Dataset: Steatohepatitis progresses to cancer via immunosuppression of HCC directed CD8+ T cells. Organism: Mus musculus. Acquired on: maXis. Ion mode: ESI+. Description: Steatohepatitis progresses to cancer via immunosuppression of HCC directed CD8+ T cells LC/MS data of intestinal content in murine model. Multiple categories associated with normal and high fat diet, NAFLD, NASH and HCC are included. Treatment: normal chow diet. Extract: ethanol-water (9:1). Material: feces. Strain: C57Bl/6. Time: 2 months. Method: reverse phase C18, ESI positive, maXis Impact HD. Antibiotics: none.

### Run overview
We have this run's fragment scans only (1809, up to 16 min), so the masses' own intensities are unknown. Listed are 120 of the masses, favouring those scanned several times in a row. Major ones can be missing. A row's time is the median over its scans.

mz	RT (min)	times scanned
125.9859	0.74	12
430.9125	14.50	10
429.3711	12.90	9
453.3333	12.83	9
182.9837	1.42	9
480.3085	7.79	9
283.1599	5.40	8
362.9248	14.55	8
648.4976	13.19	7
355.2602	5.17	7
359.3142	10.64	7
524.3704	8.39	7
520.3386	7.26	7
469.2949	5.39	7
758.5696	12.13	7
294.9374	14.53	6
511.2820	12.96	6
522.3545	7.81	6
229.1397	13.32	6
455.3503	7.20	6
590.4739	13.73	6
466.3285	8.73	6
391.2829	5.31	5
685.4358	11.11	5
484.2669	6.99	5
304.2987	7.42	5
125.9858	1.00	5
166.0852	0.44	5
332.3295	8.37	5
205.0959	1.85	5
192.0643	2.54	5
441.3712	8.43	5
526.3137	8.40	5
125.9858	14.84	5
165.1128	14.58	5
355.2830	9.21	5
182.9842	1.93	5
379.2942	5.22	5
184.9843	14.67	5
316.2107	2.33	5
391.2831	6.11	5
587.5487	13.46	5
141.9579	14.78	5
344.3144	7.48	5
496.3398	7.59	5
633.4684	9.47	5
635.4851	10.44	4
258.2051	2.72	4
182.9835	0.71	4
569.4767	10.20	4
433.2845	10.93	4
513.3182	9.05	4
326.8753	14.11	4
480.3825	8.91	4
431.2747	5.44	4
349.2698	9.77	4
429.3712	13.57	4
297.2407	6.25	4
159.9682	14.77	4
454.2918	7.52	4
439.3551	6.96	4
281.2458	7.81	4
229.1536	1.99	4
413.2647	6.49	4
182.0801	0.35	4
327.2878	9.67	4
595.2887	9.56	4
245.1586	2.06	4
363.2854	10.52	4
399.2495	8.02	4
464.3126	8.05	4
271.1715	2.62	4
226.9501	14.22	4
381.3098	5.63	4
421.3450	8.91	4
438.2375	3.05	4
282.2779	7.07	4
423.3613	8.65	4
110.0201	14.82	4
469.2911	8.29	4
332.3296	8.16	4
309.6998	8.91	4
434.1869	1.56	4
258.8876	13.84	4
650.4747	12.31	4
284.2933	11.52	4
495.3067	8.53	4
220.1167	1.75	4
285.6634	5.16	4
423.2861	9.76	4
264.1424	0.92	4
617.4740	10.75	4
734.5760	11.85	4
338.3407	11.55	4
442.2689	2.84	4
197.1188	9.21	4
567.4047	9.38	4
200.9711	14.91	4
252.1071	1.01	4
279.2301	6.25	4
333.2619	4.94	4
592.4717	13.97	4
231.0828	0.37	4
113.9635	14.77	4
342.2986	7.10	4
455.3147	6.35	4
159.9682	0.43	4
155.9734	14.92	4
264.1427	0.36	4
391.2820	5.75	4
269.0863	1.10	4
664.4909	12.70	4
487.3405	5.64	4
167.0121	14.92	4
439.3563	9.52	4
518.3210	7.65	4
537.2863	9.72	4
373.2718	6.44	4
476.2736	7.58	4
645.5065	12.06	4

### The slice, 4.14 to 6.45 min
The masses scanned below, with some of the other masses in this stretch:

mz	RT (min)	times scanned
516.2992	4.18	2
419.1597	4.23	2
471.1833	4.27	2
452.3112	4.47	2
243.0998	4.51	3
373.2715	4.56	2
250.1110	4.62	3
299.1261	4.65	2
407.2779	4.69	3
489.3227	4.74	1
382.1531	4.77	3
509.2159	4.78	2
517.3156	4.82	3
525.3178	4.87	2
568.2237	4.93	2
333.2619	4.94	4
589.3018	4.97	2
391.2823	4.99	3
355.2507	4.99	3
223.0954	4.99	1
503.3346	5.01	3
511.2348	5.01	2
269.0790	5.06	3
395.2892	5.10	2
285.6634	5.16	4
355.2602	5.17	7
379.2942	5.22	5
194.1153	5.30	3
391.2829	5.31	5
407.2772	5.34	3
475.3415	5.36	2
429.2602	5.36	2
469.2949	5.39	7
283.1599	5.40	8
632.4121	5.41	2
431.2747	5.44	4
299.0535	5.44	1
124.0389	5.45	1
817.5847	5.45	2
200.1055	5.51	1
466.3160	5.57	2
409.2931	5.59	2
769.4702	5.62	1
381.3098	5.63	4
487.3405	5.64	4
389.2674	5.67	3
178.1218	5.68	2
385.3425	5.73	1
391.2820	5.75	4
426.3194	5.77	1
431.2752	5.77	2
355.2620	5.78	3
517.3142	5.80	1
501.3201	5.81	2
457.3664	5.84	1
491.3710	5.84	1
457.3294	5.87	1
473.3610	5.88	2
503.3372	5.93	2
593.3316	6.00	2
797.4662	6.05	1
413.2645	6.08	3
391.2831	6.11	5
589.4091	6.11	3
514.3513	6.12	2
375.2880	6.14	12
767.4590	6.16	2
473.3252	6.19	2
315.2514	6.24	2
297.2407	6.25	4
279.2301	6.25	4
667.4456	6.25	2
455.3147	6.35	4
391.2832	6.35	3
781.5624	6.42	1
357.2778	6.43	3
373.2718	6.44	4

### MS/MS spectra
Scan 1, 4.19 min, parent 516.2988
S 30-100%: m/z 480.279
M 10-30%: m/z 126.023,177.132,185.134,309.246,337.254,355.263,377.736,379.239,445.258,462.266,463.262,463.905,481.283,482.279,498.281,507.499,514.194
The ion is C26H46NO7S+. Likely class: Steroids and steroid derivatives.
Candidates for C26H45NO7S [M+H]+, with the chance of each:
- taurohyocholic acid, CC(CCC(=O)NCCS(=O)(=O)O)C1CCC2C3C(O)C(O)C4CC(O)CCC4(C)C3CCC12C, p=0.22
- CC(CCC(=O)NCCS(=O)(=O)O)C1CCC2C3(O)CCC4CC(O)CCC4(C)C3CC(O)C12C, p=0.07
- CC(CCC(=O)NCCS(=O)(=O)O)C1CCC2C3C(O)CC4CC(O)CCC4(C)C3(O)CCC12C, p=0.04
- not listed, p=0.67

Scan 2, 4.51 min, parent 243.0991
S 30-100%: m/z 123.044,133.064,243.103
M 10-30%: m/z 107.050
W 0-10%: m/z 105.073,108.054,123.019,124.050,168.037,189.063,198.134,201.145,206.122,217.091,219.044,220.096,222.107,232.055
Tentative composition C15H15O3+.
Candidates for C15H14O3 [M+H]+, with the chance of each:
- Equol, Oc1ccc(C2COc3cc(O)ccc3C2)cc1, p=0.35
- 3-(3-hydroxyphenyl)-3,4-dihydro-2H-1-benzopyran-7-ol, Oc1cccc(C2COc3cc(O)ccc3C2)c1, p=0.09
- not listed, p=0.56

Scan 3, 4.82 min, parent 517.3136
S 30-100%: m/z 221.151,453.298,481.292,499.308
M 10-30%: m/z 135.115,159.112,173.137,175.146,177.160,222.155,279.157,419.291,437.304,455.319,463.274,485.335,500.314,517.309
Precursor loses 2 H2O to 481.292, CH2O2 + H2O to 453.298. Tentative composition C30H45O7+.

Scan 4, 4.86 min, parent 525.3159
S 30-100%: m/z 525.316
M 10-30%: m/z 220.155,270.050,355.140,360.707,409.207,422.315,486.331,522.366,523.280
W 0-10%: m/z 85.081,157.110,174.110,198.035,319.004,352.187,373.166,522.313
Tentative composition C30H46NaO6+. Another ion of the same compound would help confirm this.

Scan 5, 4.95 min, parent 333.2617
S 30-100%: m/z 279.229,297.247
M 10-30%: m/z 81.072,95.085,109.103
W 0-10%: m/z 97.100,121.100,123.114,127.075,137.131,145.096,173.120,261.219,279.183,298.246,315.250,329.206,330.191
C18H37O5+; most likely C18H36O5 as [M+H]+. No structure assigned.

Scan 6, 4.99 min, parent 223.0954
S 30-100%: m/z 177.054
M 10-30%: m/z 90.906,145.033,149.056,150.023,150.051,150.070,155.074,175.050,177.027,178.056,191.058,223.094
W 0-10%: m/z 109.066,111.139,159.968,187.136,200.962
Precursor loses C2H6O to 177.054. C12H15O4+; most likely C12H14O4 as [M+H]+. No structure assigned.

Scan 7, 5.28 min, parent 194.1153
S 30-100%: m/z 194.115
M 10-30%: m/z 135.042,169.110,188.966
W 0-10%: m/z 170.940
Precursor loses C3H9N to 135.042. C11H16NO2+; most likely C11H15NO2 as [M+H]+. No structure assigned. A better scan would help confirm this.

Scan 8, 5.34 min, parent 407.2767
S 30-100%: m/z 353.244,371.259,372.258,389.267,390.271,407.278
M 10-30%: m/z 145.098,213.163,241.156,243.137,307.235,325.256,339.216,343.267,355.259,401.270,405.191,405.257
Precursor loses H2O to 389.267, 3 H2O to 353.244, C5H8 to 339.216. The ion is C24H39O5+. A better scan would help confirm this.

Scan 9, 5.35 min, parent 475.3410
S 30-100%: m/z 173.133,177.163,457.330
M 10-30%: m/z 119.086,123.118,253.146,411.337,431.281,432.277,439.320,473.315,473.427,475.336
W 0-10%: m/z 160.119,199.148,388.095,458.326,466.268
Precursor loses H2O to 457.330, 2 H2O to 439.320. Tentative composition C29H47O5+.

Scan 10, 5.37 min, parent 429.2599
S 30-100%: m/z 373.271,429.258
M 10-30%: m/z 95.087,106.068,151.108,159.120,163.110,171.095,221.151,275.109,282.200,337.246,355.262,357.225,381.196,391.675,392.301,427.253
Precursor loses C2H2O3 to 355.262. Tentative composition C24H38NaO5+. A better scan would help confirm this.

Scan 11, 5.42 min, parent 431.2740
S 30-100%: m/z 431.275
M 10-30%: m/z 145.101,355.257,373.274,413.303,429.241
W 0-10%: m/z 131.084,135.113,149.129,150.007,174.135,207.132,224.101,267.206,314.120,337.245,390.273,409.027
Tentative composition C24H40NaO5+. A better scan would help confirm this.

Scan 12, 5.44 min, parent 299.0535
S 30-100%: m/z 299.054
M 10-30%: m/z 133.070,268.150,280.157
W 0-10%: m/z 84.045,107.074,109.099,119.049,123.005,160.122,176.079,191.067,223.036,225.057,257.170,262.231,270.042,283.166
Tentative composition C16H11O6+. A better scan would help confirm this.

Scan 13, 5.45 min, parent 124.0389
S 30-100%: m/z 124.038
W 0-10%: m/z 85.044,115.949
The ion is C6H6NO2+. A better scan would help confirm this.

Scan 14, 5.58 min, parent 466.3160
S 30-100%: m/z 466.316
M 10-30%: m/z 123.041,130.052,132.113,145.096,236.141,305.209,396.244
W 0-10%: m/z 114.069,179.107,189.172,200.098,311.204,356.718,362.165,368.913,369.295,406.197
Tentative composition C26H44NO6+. A better scan would help confirm this.

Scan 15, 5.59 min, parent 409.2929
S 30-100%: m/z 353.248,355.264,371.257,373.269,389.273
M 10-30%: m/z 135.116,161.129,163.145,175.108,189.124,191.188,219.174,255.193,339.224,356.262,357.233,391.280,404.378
Precursor loses H2O to 391.280, 2 H2O to 373.269, 3 H2O to 355.264. Tentative composition C24H41O5+.

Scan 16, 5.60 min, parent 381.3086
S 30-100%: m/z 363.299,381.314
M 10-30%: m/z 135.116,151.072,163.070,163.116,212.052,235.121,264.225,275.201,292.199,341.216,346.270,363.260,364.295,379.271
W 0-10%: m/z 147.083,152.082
Precursor loses H2O to 363.299, H2O + NH3 to 346.270. Tentative composition C22H41N2O3+. A better scan would help confirm this.

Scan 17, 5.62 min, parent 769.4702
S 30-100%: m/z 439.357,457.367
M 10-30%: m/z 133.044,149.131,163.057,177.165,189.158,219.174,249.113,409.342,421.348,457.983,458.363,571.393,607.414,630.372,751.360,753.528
Precursor loses C6H10O5 to 607.414. Tentative composition C41H69O13+.
Candidates, with the chance of each:
- CC(=CCCC1(CO)CCC2(CO)C(CCC3C4(C)CCC(OC5OCC(O)C(O)C5OC5OC(CO)C(O)C(O)C5O)C(C)(C)C4CCC32C)C1O)CO as [M+H-H2O]+, p=0.14
- CC12CCC(C(C)(C)O)(OC3CC4C5(C)CCC(OC6OCC(O)C(O)C6OC6OC(CO)C(O)C(O)C6O)C(C)(C)C5CCC4(C)C4(C)CCC1C34)O2 as [M+H]+, p=0.04
- not listed, p=0.82

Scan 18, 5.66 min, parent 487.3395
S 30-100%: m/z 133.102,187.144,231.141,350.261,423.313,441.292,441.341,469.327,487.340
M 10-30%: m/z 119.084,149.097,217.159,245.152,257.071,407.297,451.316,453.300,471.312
Precursor loses H2O to 469.327, 2 H2O to 451.316. Tentative composition C30H47O5+.
Candidates for C30H46O5 [M+H]+, with the chance of each:
- Quillaic acid, CC1(C)CCC2(C(=O)O)C(O)CC3(C)C(=CCC4C5(C)CCC(O)C(C)(C=O)C5CCC43C)C2C1, p=0.10
- actinidic acid, C=C1CCC2(C(=O)O)CCC3(C)C(=CCC4C5(C)CC(O)C(O)C(C)(CO)C5CCC43C)C2C1C, p=0.04
- not listed, p=0.86

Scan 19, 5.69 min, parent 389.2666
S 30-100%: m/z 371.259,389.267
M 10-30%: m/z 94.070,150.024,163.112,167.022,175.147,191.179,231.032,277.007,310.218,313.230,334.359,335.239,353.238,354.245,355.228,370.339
The ion is C24H37O4+. A better scan would help confirm this. Much of the strong signal is not assigned to this ion.

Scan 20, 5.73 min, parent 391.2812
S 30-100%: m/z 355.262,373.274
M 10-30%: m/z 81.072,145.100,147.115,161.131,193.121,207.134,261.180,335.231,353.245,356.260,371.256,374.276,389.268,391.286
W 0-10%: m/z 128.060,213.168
Precursor loses 2 H2O to 355.262. The ion is C24H39O4+.
Candidates, with the chance of each:
- 3beta-Hydroxy-11-oxo-5beta-cholan-24-oic Acid, CC(CCC(=O)O)C1CCC2C3CCC4CC(O)CCC4(C)C3C(=O)CC12C as [M+H]+, p=0.06
- cholic acid, CC(CCC(=O)O)C1CCC2C3C(O)CC4CC(O)CCC4(C)C3CC(O)C12C as [M+H-H2O]+, p=0.04
- 3a,7k-chenodeoxy-cholic-acid, CC(CCC(=O)O)C1CCC2C3C(=O)CC4CC(O)CCC4(C)C3CCC12C as [M+H]+, p=0.04
- not listed, p=0.86

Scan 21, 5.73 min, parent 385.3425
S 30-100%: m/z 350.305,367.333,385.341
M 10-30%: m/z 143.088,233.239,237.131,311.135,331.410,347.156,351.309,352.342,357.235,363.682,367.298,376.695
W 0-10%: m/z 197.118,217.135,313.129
Precursor loses H2O to 367.333, H2O + NH3 to 350.305. Tentative composition C22H45N2O3+. A better scan would help confirm this.

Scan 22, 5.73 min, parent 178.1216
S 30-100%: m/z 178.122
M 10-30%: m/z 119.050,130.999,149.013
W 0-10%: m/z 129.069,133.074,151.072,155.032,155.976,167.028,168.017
Tentative composition C11H16NO+. A better scan would help confirm this.

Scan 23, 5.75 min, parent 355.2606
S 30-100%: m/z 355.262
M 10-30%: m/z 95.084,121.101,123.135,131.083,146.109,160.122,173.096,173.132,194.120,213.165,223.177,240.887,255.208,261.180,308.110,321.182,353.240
The ion is C24H35O2+. A better scan would help confirm this.

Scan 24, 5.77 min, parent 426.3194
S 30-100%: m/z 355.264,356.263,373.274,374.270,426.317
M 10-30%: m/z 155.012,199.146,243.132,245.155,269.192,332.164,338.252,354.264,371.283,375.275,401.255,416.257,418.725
Tentative composition C24H44NO5+.

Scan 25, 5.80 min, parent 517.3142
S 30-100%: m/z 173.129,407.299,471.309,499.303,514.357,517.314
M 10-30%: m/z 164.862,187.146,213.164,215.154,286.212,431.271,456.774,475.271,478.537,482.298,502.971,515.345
Precursor loses H2O to 499.303, C3H6 to 475.271, CH2O2 to 471.309. Tentative composition C30H45O7+. Much of the strong signal is not assigned to this ion.

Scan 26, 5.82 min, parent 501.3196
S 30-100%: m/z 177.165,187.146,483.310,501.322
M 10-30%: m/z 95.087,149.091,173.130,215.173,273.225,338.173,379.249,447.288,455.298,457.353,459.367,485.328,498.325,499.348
Precursor loses H2O to 483.310, 3 H2O to 447.288. The ion is C30H45O6+. A better scan would help confirm this.

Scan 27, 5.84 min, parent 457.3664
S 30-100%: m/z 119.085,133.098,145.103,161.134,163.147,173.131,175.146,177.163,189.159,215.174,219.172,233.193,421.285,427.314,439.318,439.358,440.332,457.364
Precursor loses H2O to 439.358. The ion is C30H49O3+.

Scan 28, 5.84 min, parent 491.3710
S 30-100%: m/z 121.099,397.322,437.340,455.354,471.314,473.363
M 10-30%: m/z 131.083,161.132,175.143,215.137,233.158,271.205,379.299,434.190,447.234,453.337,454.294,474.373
Precursor loses H2O to 473.363, 3 H2O to 437.340. Tentative composition C30H51O5+. Much of the strong signal is not assigned to this ion.

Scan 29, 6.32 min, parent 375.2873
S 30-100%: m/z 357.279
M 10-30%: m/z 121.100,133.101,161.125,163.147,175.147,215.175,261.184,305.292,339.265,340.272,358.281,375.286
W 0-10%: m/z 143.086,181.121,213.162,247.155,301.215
The ion is C24H39O3+.

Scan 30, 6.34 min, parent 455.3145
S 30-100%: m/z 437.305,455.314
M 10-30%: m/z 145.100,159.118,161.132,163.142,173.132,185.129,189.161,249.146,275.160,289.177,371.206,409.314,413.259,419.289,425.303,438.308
The ion is C29H43O4+.

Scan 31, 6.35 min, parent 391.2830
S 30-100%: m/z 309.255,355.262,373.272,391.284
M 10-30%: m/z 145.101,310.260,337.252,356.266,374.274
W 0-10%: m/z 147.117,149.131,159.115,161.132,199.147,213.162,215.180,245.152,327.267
Formula C24H38O4, ion [M+H]+. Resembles 12-Ketolithocholic acid (CC(CCC(=O)O)C1CCC2C3CCC4CC(O)CCC4(C)C3CC(=O)C12C) but not peak for peak; possibly an isomer.

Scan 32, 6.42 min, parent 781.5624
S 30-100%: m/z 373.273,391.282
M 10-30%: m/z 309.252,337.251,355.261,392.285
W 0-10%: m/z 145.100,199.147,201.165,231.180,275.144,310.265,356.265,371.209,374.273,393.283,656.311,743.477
Appears at about the same time as scan 31, and together they fit one molecule, C24H38O4, as [M+H]+ there and [2M+H]+ here. The ion is then C48H77O8+.

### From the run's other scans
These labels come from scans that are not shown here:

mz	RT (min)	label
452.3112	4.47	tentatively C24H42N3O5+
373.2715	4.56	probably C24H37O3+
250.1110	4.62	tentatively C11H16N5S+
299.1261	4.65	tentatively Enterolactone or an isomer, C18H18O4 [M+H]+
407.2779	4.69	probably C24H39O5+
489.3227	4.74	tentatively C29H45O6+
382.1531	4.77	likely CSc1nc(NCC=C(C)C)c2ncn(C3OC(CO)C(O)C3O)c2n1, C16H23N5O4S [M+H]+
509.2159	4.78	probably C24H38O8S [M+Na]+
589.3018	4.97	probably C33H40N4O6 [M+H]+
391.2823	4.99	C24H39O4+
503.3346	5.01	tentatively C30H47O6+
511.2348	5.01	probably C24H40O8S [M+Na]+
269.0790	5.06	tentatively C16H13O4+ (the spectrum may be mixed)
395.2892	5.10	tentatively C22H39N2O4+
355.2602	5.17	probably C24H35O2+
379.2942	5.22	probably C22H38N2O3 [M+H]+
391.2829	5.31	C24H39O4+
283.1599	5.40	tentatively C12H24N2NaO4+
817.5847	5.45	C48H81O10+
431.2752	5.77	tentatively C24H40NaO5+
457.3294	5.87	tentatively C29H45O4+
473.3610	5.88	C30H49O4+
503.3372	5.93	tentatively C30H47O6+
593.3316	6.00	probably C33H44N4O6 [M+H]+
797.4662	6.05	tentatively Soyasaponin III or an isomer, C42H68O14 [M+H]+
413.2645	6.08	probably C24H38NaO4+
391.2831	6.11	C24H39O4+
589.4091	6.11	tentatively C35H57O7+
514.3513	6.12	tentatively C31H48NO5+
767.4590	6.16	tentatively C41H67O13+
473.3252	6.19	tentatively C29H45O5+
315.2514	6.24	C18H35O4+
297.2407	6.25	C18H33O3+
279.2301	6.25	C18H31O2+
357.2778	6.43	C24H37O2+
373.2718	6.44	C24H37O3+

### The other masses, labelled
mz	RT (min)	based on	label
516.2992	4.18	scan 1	C26H46NO7S+
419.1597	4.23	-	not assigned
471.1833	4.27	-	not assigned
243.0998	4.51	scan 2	tentatively C15H15O3+
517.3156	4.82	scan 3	tentatively C30H45O7+
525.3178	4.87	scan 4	tentatively C30H46NaO6+
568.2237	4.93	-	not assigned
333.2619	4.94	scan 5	probably C18H36O5 [M+H]+
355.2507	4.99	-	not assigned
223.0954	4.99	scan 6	probably C12H14O4 [M+H]+
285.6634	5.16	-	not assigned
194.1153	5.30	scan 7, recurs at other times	probably C11H15NO2 [M+H]+ (perhaps background, or a peak's tail)
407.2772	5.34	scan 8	probably C24H39O5+
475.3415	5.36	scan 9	tentatively C29H47O5+
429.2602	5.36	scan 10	tentatively C24H38NaO5+
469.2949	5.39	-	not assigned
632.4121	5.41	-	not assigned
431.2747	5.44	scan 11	tentatively C24H40NaO5+
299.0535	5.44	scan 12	tentatively C16H11O6+
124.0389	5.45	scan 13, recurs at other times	probably C6H6NO2+ (perhaps background, or a peak's tail)
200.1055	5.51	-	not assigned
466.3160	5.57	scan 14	tentatively C26H44NO6+
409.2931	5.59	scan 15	tentatively C24H41O5+
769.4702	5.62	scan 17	tentatively C41H69O13+
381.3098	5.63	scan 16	tentatively C22H41N2O3+
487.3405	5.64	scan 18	tentatively C30H47O5+
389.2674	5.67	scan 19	probably C24H37O4+ (the spectrum may be mixed)
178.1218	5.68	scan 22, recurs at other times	tentatively C11H16NO+ (perhaps background, or a peak's tail)
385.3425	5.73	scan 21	tentatively C22H45N2O3+
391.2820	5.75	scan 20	C24H39O4+
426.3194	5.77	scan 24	tentatively C24H44NO5+
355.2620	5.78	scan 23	probably C24H35O2+
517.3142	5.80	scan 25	tentatively C30H45O7+ (the spectrum may be mixed)
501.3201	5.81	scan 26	probably C30H45O6+
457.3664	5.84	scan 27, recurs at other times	probably C30H49O3+ (perhaps background, or a peak's tail)
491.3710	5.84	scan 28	tentatively C30H51O5+ (the spectrum may be mixed)
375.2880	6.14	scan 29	C24H39O3+
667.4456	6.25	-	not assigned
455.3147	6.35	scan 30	C29H43O4+
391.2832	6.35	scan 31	tentatively 12-Ketolithocholic acid or an isomer, C24H38O4 [M+H]+
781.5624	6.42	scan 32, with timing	probably [2M+H]+ of the molecule that gives 391.2832 (tentatively 12-Ketolithocholic acid or an isomer)

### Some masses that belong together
- At 6.35 min, 2 masses probably come from one molecule, tentatively 12-Ketolithocholic acid or an isomer (C24H38O4): 391.2832 [M+H]+ and 781.5624 [2M+H]+.